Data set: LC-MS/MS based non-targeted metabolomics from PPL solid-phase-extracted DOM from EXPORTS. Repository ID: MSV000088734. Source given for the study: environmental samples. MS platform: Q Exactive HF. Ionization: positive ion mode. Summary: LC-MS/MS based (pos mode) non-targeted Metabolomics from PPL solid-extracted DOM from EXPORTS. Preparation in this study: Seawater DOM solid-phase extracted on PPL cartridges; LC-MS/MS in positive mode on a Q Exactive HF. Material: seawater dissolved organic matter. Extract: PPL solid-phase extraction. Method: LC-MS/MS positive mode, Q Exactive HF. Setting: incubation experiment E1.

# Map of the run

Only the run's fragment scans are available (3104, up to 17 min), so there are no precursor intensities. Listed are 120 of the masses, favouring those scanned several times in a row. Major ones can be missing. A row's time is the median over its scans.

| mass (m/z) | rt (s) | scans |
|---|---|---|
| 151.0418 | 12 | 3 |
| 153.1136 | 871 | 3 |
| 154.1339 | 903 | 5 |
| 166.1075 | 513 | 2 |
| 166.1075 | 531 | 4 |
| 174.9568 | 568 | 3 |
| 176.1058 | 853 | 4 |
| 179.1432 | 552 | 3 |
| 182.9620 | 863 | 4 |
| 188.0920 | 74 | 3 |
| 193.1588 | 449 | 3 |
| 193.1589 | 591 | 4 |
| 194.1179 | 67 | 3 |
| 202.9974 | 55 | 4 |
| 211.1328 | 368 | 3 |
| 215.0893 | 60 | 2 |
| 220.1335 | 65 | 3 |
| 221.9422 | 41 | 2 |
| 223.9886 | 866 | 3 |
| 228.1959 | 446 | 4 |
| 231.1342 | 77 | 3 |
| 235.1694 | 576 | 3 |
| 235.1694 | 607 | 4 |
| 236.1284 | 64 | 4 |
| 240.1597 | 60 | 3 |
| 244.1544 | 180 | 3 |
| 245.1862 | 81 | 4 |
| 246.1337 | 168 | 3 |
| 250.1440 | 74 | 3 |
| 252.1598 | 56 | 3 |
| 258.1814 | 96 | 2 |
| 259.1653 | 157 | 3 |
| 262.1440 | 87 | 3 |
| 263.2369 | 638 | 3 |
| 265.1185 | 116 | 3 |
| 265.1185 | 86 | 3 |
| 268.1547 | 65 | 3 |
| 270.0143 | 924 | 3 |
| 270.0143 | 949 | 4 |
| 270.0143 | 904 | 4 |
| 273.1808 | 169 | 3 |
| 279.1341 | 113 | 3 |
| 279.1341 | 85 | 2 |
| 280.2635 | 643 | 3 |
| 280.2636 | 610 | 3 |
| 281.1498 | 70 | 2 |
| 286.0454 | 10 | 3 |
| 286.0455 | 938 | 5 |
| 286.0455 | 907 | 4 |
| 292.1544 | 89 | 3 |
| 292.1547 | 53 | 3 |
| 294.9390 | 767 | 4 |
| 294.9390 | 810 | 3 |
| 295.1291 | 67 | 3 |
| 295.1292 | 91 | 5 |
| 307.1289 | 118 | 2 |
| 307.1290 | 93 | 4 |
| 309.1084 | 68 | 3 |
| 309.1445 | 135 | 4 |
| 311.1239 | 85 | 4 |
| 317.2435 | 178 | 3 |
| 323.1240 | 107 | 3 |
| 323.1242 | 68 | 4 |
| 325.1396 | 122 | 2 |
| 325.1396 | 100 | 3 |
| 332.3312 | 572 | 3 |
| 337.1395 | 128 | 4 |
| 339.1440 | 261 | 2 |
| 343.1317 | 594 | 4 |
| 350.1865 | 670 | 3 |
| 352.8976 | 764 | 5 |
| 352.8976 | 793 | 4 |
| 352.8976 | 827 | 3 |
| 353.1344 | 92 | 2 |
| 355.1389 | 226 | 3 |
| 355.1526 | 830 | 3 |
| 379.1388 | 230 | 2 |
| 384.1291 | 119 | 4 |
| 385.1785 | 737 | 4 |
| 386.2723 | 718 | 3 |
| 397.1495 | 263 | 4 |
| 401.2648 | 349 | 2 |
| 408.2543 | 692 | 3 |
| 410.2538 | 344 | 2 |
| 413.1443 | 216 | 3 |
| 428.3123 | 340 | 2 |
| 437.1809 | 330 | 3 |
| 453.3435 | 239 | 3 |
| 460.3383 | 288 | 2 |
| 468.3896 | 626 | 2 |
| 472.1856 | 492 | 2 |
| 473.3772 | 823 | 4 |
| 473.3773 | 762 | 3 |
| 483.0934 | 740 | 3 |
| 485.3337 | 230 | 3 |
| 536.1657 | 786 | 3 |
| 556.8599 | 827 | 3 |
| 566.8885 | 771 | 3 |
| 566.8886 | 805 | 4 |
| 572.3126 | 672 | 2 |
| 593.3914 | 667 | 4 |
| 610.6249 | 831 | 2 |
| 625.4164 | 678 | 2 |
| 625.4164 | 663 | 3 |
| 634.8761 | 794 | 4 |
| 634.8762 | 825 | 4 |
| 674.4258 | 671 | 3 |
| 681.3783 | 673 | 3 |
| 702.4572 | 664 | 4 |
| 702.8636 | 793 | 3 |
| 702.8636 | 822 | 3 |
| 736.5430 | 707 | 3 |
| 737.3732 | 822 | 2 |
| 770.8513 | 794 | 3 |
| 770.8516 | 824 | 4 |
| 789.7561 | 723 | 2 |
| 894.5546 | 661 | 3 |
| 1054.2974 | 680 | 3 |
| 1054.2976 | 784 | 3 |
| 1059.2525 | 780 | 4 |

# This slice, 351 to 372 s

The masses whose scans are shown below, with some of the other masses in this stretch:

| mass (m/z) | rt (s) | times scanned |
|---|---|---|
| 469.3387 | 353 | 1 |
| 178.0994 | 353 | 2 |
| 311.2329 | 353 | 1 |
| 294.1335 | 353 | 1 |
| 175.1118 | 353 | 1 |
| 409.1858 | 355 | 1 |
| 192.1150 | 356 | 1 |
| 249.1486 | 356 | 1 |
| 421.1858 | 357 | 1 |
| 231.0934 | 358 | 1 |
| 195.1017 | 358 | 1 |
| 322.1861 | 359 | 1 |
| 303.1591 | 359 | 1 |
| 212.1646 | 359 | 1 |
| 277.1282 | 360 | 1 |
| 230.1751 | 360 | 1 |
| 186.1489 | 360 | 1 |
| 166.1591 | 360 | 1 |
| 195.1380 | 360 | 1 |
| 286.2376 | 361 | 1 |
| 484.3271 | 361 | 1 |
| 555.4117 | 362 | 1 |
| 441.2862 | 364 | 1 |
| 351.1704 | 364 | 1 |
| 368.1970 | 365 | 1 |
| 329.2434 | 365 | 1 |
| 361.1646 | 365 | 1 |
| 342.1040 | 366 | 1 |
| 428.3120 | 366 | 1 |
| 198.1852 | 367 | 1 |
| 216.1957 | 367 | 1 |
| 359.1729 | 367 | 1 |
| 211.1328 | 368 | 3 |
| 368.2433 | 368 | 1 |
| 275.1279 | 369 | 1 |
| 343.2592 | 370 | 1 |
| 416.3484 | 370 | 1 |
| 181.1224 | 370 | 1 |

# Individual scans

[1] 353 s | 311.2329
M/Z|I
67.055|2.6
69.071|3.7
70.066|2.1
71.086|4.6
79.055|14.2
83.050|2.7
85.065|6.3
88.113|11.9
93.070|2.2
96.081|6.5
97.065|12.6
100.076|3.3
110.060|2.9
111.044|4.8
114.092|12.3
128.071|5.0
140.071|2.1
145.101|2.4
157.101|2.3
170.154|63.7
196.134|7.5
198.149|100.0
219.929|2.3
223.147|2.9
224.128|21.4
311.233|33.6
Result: Composition C17H31N2O3+; not identified further. (p = 0.99).
Assigned peaks:
  71.086 = C5H11+
  79.055 = C6H7+
  85.065 = C5H9O+
  88.113 = C5H14N+
  96.081 = C6H10N+
  97.065 = C6H9O+
  111.044 = C6H7O2+
  114.092 = C6H12NO+
  128.071 = C6H10NO2+
  170.154 = C10H20NO+
  196.134 = C11H18NO2+
  198.149 = C11H20NO2+
  224.128 = C12H18NO3+ (loss of C5H13N)
  311.233 = C17H31N2O3+ (precursor)

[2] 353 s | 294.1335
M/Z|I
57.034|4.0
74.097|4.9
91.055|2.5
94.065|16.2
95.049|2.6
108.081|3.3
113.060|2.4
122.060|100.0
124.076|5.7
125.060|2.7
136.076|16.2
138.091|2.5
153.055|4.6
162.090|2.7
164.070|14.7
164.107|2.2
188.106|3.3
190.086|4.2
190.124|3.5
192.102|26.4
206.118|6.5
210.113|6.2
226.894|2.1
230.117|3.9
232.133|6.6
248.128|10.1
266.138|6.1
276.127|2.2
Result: Composition C15H20NO5+; not identified further. (p = 1.00).
Assigned peaks:
  74.097 = C4H12N+
  94.065 = C6H8N+
  122.060 = C7H8NO+
  124.076 = C7H10NO+
  136.076 = C8H10NO+
  153.055 = C8H9O3+
  164.070 = C9H10NO2+
  190.086 = C11H12NO2+
  192.102 = C11H14NO2+
  206.118 = C12H16NO2+ (loss of C3H4O3)
  210.113 = C11H16NO3+ (loss of C4H4O2)
  232.133 = C14H18NO2+ (loss of CH2O3)
  248.128 = C14H18NO3+ (loss of CH2O2)

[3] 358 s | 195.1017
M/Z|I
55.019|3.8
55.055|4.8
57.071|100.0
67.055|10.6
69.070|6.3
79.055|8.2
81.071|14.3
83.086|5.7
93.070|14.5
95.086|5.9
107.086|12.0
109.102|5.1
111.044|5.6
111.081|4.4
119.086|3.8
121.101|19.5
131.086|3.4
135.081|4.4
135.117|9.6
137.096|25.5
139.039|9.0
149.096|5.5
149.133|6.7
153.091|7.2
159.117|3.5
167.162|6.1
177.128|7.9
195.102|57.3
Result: C11H15O3+; most likely C11H14O3 as [M+H]+. No structure assigned. (p = 0.95).
Assigned peaks:
  55.055 = C4H7+
  57.071 = C4H9+
  67.055 = C5H7+
  69.070 = C5H9+
  79.055 = C6H7+
  81.071 = C6H9+
  83.086 = C6H11+
  93.070 = C7H9+
  95.086 = C7H11+
  107.086 = C8H11+ (loss of C3H4O3)
  109.102 = C8H13+ (loss of C3H2O3)
  111.044 = C6H7O2+ (loss of C5H8O)
  111.081 = C7H11O+ (loss of C4H4O2)
  121.101 = C9H13+ (loss of C2H2O3)
  135.081 = C9H11O+ (loss of C2H4O2)
  137.096 = C9H13O+ (loss of C2H2O2)
  139.039 = C7H7O3+ (loss of C4H8)
  149.096 = C10H13O+ (loss of CH2O2)
  153.091 = C9H13O2+ (loss of C2H2O)
  195.102 = C11H15O3+ (precursor)

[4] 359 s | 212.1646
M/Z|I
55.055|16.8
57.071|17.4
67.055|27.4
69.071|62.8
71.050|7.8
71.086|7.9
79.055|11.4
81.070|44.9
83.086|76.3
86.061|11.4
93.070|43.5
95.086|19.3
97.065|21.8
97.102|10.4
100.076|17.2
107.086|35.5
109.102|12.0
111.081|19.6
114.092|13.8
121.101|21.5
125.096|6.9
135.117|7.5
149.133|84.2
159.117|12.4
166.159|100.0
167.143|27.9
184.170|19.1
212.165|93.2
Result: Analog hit: Dodecanedioic acid | O=C(O)CCCCCCCCCCC(=O)O | [M+H-H2O]+ | delta -0.9840 | +HN -O. Ion formula C12H22NO2+. Reads as O replaced by NH (such as acid to amide). The link is tentative.
Assigned peaks:
  55.055 = C4H7+
  57.071 = C4H9+
  67.055 = C5H7+
  69.071 = C5H9+
  71.050 = C4H7O+
  71.086 = C5H11+
  79.055 = C6H7+
  81.070 = C6H9+
  83.086 = C6H11+
  93.070 = C7H9+
  95.086 = C7H11+
  97.065 = C6H9O+
  97.102 = C7H13+
  107.086 = C8H11+
  109.102 = C8H13+
  111.081 = C7H11O+
  114.092 = C6H12NO+ (loss of C6H10O)
  121.101 = C9H13+ (loss of C3H9NO2)
  125.096 = C8H13O+ (loss of C4H9NO)
  135.117 = C10H15+ (loss of C2H7NO2)
  149.133 = C11H17+ (loss of CH5NO2)
  159.117 = C12H15+ (loss of 2 H2O + NH3)
  166.159 = C11H20N+ (loss of CH2O2)
  167.143 = C11H19O+ (loss of CH3NO)
  212.165 = C12H22NO2+ (precursor)

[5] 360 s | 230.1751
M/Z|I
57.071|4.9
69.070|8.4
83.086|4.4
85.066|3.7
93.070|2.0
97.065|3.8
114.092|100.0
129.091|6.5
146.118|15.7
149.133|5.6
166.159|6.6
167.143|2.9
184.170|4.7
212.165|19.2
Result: Level 3: related to the [M+H]+ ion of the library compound, CCCCC(=O)NCCCCCC(=O)O, with +CH2 (+14.0157 Da). Likely C12H23NO3, observed as [M+H]+. The link is tentative.
Assigned peaks:
  57.071 = C4H9+
  69.070 = C5H9+
  83.086 = C6H11+
  85.066 = C5H9O+
  93.070 = C7H9+
  97.065 = C6H9O+
  114.092 = C6H12NO+
  146.118 = C7H16NO2+ (loss of C5H8O)

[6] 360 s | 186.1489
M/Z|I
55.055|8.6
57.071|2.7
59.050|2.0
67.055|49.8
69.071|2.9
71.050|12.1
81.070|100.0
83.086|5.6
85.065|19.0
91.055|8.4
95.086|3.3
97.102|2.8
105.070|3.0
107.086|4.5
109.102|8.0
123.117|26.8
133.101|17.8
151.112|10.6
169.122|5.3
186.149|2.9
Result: Composition C10H20NO2+; not identified further. (p = 1.00).
Assigned peaks:
  55.055 = C4H7+
  67.055 = C5H7+
  71.050 = C4H7O+
  81.070 = C6H9+
  83.086 = C6H11+
  85.065 = C5H9O+
  91.055 = C7H7+
  107.086 = C8H11+
  109.102 = C8H13+ (loss of C2H7NO2)
  123.117 = C9H15+ (loss of CH5NO2)
  133.101 = C10H13+ (loss of 2 H2O + NH3)
  151.112 = C10H15O+ (loss of H2O + NH3)
  169.122 = C10H17O2+ (loss of NH3)
  186.149 = C10H20NO2+ (precursor)

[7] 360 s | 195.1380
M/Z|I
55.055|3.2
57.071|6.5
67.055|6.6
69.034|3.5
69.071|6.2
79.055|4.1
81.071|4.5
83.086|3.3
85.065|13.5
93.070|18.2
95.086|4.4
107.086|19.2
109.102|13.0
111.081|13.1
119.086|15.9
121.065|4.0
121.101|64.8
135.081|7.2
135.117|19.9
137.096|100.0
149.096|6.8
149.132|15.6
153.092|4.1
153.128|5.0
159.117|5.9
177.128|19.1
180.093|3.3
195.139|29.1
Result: Composition C12H19O2+; not identified further. (p = 1.00).
Assigned peaks:
  57.071 = C4H9+
  67.055 = C5H7+
  69.071 = C5H9+
  79.055 = C6H7+
  81.071 = C6H9+
  85.065 = C5H9O+
  93.070 = C7H9+
  95.086 = C7H11+
  107.086 = C8H11+ (loss of C4H8O2)
  109.102 = C8H13+ (loss of C4H6O2)
  111.081 = C7H11O+ (loss of C5H8O)
  119.086 = C9H11+ (loss of C3H8O2)
  121.065 = C8H9O+ (loss of C4H10O)
  121.101 = C9H13+ (loss of C3H6O2)
  135.081 = C9H11O+ (loss of C3H8O)
  135.117 = C10H15+ (loss of C2H4O2)
  137.096 = C9H13O+ (loss of C3H6O)
  149.096 = C10H13O+ (loss of C2H6O)
  149.132 = C11H17+ (loss of CH2O2)
  153.092 = C9H13O2+ (loss of C3H6)
  153.128 = C10H17O+ (loss of C2H2O)
  159.117 = C12H15+ (loss of 2 H2O)
  177.128 = C12H17O+ (loss of H2O)
  195.139 = C12H19O2+ (precursor)

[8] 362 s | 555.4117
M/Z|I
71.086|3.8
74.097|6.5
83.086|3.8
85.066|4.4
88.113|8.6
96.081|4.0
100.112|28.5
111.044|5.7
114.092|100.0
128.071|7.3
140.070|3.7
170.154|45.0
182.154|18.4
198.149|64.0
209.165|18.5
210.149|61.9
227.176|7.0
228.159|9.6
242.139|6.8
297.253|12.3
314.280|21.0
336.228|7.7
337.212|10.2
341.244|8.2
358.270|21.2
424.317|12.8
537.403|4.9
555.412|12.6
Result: C29H55N4O6+; most likely C29H54N4O6 as [M+H]+. No structure assigned. (p = 0.99). Likely class: Fatty Acyls.
Assigned peaks:
  74.097 = C4H12N+
  85.066 = C5H9O+
  88.113 = C5H14N+
  96.081 = C6H10N+
  100.112 = C6H14N+
  111.044 = C6H7O2+
  114.092 = C6H12NO+
  128.071 = C6H10NO2+
  170.154 = C10H20NO+
  182.154 = C11H20NO+
  198.149 = C11H20NO2+
  209.165 = C12H21N2O+
  210.149 = C12H20NO2+
  227.176 = C12H23N2O2+
  228.159 = C12H22NO3+
  242.139 = C12H20NO4+
  314.280 = C17H36N3O2+
  337.212 = C18H29N2O4+
  341.244 = C18H33N2O4+
  537.403 = C29H53N4O5+ (loss of H2O)
  555.412 = C29H55N4O6+ (precursor)

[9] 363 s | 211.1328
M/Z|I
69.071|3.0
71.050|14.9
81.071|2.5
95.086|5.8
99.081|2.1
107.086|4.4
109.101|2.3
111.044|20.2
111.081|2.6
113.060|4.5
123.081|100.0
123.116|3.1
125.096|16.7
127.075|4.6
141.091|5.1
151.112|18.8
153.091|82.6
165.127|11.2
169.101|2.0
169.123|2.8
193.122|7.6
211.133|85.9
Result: Composition C12H19O3+; not identified further. (p = 1.00).
Assigned peaks:
  71.050 = C4H7O+
  95.086 = C7H11+
  107.086 = C8H11+
  111.044 = C6H7O2+
  113.060 = C6H9O2+ (loss of C6H10O)
  123.081 = C8H11O+ (loss of C4H8O2)
  125.096 = C8H13O+ (loss of C4H6O2)
  127.075 = C7H11O2+ (loss of C5H8O)
  141.091 = C8H13O2+ (loss of C4H6O)
  151.112 = C10H15O+ (loss of C2H4O2)
  153.091 = C9H13O2+ (loss of C3H6O)
  165.127 = C11H17O+ (loss of CH2O2)
  193.122 = C12H17O2+ (loss of H2O)
  211.133 = C12H19O3+ (precursor)

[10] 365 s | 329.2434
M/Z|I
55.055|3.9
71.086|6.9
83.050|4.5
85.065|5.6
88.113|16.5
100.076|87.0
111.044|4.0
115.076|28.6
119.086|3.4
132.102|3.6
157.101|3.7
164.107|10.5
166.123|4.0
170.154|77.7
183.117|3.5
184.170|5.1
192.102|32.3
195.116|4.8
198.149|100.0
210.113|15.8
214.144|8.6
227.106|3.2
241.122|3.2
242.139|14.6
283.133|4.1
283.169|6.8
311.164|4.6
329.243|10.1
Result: C17H33N2O4+; most likely C17H32N2O4 as [M+H]+. No structure assigned. (p = 0.96).
Assigned peaks:
  71.086 = C5H11+
  83.050 = C5H7O+
  85.065 = C5H9O+
  88.113 = C5H14N+
  100.076 = C5H10NO+
  111.044 = C6H7O2+
  115.076 = C6H11O2+
  164.107 = C10H14NO+
  166.123 = C10H16NO+
  170.154 = C10H20NO+
  184.170 = C11H22NO+
  198.149 = C11H20NO2+
  214.144 = C11H20NO3+
  242.139 = C12H20NO4+ (loss of C5H13N)
  329.243 = C17H33N2O4+ (precursor)

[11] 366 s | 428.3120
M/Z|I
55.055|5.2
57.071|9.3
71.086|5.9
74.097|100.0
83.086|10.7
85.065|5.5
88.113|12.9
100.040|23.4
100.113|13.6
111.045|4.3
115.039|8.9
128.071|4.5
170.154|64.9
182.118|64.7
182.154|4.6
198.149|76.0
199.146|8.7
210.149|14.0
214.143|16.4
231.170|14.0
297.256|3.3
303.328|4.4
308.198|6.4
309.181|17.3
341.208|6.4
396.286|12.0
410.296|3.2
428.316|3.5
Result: Precursor loses CH4O to 396.286. Low-mass fragments fit 115.039 C5H7O3+, 100.113 C6H14N+, 100.040 C4H6NO2+, 88.113 C5H14N+, 85.065 C5H9O+, 83.086 C6H11+, 74.097 C4H12N+.

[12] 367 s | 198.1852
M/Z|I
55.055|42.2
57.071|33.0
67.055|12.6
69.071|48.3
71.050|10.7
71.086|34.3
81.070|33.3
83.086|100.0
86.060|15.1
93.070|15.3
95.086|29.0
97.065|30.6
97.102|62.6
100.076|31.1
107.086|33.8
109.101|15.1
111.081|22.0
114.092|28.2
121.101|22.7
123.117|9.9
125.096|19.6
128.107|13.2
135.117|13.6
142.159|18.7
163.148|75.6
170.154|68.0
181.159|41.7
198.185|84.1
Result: Composition C12H24NO+; not identified further. (p = 1.00).
Assigned peaks:
  55.055 = C4H7+
  57.071 = C4H9+
  67.055 = C5H7+
  69.071 = C5H9+
  71.050 = C4H7O+
  71.086 = C5H11+
  81.070 = C6H9+
  83.086 = C6H11+
  86.060 = C4H8NO+
  93.070 = C7H9+
  95.086 = C7H11+
  97.065 = C6H9O+
  97.102 = C7H13+
  100.076 = C5H10NO+ (loss of C7H14)
  107.086 = C8H11+
  109.101 = C8H13+ (loss of C4H11NO)
  111.081 = C7H11O+ (loss of C5H13N)
  114.092 = C6H12NO+ (loss of C6H12)
  121.101 = C9H13+
  123.117 = C9H15+ (loss of C3H9NO)
  125.096 = C8H13O+ (loss of C4H11N)
  128.107 = C7H14NO+ (loss of C5H10)
  135.117 = C10H15+
  142.159 = C9H20N+ (loss of C3H4O)
  163.148 = C12H19+ (loss of H2O + NH3)
  170.154 = C10H20NO+ (loss of C2H4)
  181.159 = C12H21O+ (loss of NH3)
  198.185 = C12H24NO+ (precursor)

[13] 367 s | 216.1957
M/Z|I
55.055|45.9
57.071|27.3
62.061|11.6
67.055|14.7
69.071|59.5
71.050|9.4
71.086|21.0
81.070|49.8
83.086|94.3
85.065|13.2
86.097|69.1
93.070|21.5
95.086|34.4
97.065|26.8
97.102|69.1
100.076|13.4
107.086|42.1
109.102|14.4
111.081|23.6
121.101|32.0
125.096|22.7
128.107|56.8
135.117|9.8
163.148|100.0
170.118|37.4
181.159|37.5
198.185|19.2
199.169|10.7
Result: Composition C12H26NO2+; not identified further. (p = 1.00).
Assigned peaks:
  55.055 = C4H7+
  57.071 = C4H9+
  67.055 = C5H7+
  69.071 = C5H9+
  71.050 = C4H7O+
  71.086 = C5H11+
  81.070 = C6H9+
  83.086 = C6H11+
  85.065 = C5H9O+
  93.070 = C7H9+
  95.086 = C7H11+
  97.065 = C6H9O+
  97.102 = C7H13+
  107.086 = C8H11+
  109.102 = C8H13+
  111.081 = C7H11O+
  121.101 = C9H13+
  135.117 = C10H15+
  163.148 = C12H19+ (loss of 2 H2O + NH3)
  181.159 = C12H21O+ (loss of H2O + NH3)
  198.185 = C12H24NO+ (loss of H2O)

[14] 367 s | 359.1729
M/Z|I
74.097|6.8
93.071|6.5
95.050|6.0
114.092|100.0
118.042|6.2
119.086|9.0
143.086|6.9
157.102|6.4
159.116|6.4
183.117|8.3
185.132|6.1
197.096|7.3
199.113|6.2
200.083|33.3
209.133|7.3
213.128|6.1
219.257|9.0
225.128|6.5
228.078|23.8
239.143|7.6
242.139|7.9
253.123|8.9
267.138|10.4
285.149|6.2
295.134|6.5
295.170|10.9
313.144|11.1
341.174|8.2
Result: Low-mass fragments fit 157.102 C12H13+, 143.086 C11H11+, 119.086 C9H11+, 114.092 C6H12NO+, 95.050 C6H7O+, 93.071 C7H9+, 74.097 C4H12N+.

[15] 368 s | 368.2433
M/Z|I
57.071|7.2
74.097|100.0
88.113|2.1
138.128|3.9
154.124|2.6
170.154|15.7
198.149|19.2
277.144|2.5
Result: Ion formula probably C20H34NO5+. (p = 0.62).
Assigned peaks:
  57.071 = C4H9+
  74.097 = C4H12N+
  170.154 = C10H20NO+
  198.149 = C11H20NO2+

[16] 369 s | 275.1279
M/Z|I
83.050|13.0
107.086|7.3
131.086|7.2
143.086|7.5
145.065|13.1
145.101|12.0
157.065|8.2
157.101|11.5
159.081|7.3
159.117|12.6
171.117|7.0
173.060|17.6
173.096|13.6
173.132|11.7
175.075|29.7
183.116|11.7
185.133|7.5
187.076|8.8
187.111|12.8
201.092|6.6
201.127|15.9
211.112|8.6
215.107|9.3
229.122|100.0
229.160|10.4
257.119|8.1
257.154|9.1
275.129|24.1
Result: Composition C16H19O4+; not identified further. (p = 0.99).
Assigned peaks:
  83.050 = C5H7O+
  107.086 = C8H11+
  131.086 = C10H11+
  143.086 = C11H11+
  145.065 = C10H9O+
  145.101 = C11H13+
  157.065 = C11H9O+
  157.101 = C12H13+
  159.081 = C11H11O+
  159.117 = C12H15+
  171.117 = C13H15+
  173.060 = C11H9O2+
  173.096 = C12H13O+
  173.132 = C13H17+
  175.075 = C11H11O2+
  185.133 = C14H17+ (loss of C2H2O4)
  187.076 = C12H11O2+ (loss of C4H8O2)
  201.092 = C13H13O2+ (loss of C3H6O2)
  201.127 = C14H17O+ (loss of C2H2O3)
  211.112 = C15H15O+ (loss of CH2O2 + H2O)
  215.107 = C14H15O2+ (loss of C2H4O2)
  229.122 = C15H17O2+ (loss of CH2O2)
  257.119 = C16H17O3+ (loss of H2O)
  275.129 = C16H19O4+ (precursor)

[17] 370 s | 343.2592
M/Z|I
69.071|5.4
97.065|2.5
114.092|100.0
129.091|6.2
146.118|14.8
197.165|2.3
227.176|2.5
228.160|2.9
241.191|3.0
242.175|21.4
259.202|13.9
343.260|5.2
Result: C18H35N2O4+; most likely C18H34N2O4 as [M+H]+. No structure assigned. (p = 0.99). Likely class: Fatty Acyls.
Assigned peaks:
  69.071 = C5H9+
  114.092 = C6H12NO+
  129.091 = C7H13O2+
  146.118 = C7H16NO2+
  242.175 = C13H24NO3+
  259.202 = C13H27N2O3+ (loss of C5H8O)
  343.260 = C18H35N2O4+ (precursor)

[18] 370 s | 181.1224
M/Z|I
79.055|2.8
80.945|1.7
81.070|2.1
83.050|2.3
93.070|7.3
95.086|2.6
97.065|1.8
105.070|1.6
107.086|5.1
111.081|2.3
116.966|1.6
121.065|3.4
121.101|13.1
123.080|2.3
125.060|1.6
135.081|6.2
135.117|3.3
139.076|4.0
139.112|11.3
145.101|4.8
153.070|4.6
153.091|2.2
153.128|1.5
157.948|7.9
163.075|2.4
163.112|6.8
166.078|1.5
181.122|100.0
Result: Composition C11H17O2+; not identified further. (p = 1.00).
Assigned peaks:
  79.055 = C6H7+
  81.070 = C6H9+
  83.050 = C5H7O+ (loss of C6H10O)
  93.070 = C7H9+ (loss of C4H8O2)
  95.086 = C7H11+ (loss of C4H6O2)
  97.065 = C6H9O+ (loss of C5H8O)
  105.070 = C8H9+ (loss of C3H8O2)
  107.086 = C8H11+ (loss of C3H6O2)
  111.081 = C7H11O+ (loss of C4H6O)
  121.065 = C8H9O+ (loss of C3H8O)
  121.101 = C9H13+ (loss of C2H4O2)
  123.080 = C8H11O+ (loss of C3H6O)
  125.060 = C7H9O2+ (loss of C4H8)
  135.081 = C9H11O+ (loss of C2H6O)
  135.117 = C10H15+ (loss of CH2O2)
  139.076 = C8H11O2+ (loss of C3H6)
  139.112 = C9H15O+ (loss of C2H2O)
  145.101 = C11H13+ (loss of 2 H2O)
  153.091 = C9H13O2+ (loss of C2H4)
  153.128 = C10H17O+ (loss of CO)
  163.112 = C11H15O+ (loss of H2O)
  181.122 = C11H17O2+ (precursor)

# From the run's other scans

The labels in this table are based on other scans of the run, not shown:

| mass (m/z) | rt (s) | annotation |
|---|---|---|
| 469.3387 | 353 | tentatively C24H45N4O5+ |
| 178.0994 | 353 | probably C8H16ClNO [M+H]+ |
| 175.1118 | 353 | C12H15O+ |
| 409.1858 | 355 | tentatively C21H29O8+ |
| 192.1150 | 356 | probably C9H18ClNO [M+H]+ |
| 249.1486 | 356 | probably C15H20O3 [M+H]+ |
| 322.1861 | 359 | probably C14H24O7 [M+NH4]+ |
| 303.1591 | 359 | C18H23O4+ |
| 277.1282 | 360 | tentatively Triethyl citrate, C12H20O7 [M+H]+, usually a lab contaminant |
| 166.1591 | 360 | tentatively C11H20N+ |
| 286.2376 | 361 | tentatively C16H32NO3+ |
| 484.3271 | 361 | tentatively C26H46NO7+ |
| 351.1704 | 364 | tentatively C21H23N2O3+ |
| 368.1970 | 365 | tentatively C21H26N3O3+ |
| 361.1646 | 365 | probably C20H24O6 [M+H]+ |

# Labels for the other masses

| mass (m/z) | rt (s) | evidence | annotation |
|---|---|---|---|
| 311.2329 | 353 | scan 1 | C17H31N2O3+ |
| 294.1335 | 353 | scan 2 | C15H20NO5+ |
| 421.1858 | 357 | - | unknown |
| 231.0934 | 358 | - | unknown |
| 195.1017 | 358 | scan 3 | probably C11H14O3 [M+H]+ |
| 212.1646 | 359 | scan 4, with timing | probably [M+H-H2O]+ of the molecule that gives 230.1751 (C12H23NO3) |
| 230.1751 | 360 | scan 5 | probably C12H23NO3 [M+H]+ |
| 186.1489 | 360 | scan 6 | C10H20NO2+ |
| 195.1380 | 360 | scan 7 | C12H19O2+ |
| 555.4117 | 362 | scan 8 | probably C29H54N4O6 [M+H]+ |
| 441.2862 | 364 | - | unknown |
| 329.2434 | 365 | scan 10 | probably C17H32N2O4 [M+H]+ |
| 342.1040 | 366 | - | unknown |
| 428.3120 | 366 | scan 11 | unknown |
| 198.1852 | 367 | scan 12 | C12H24NO+ |
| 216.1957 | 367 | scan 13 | C12H26NO2+ |
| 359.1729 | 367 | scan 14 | unknown |
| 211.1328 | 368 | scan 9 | C12H19O3+ |
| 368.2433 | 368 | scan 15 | tentatively C20H34NO5+ |
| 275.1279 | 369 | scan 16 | C16H19O4+ |
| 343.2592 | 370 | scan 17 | probably C18H34N2O4 [M+H]+ |
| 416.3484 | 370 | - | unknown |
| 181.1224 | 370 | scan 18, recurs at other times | C11H17O2+ (perhaps background, or a peak's tail) |

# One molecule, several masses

- At 360 s, 2 masses probably come from one molecule, C12H23NO3: 230.1751 [M+H]+ and 212.1646 [M+H-H2O]+.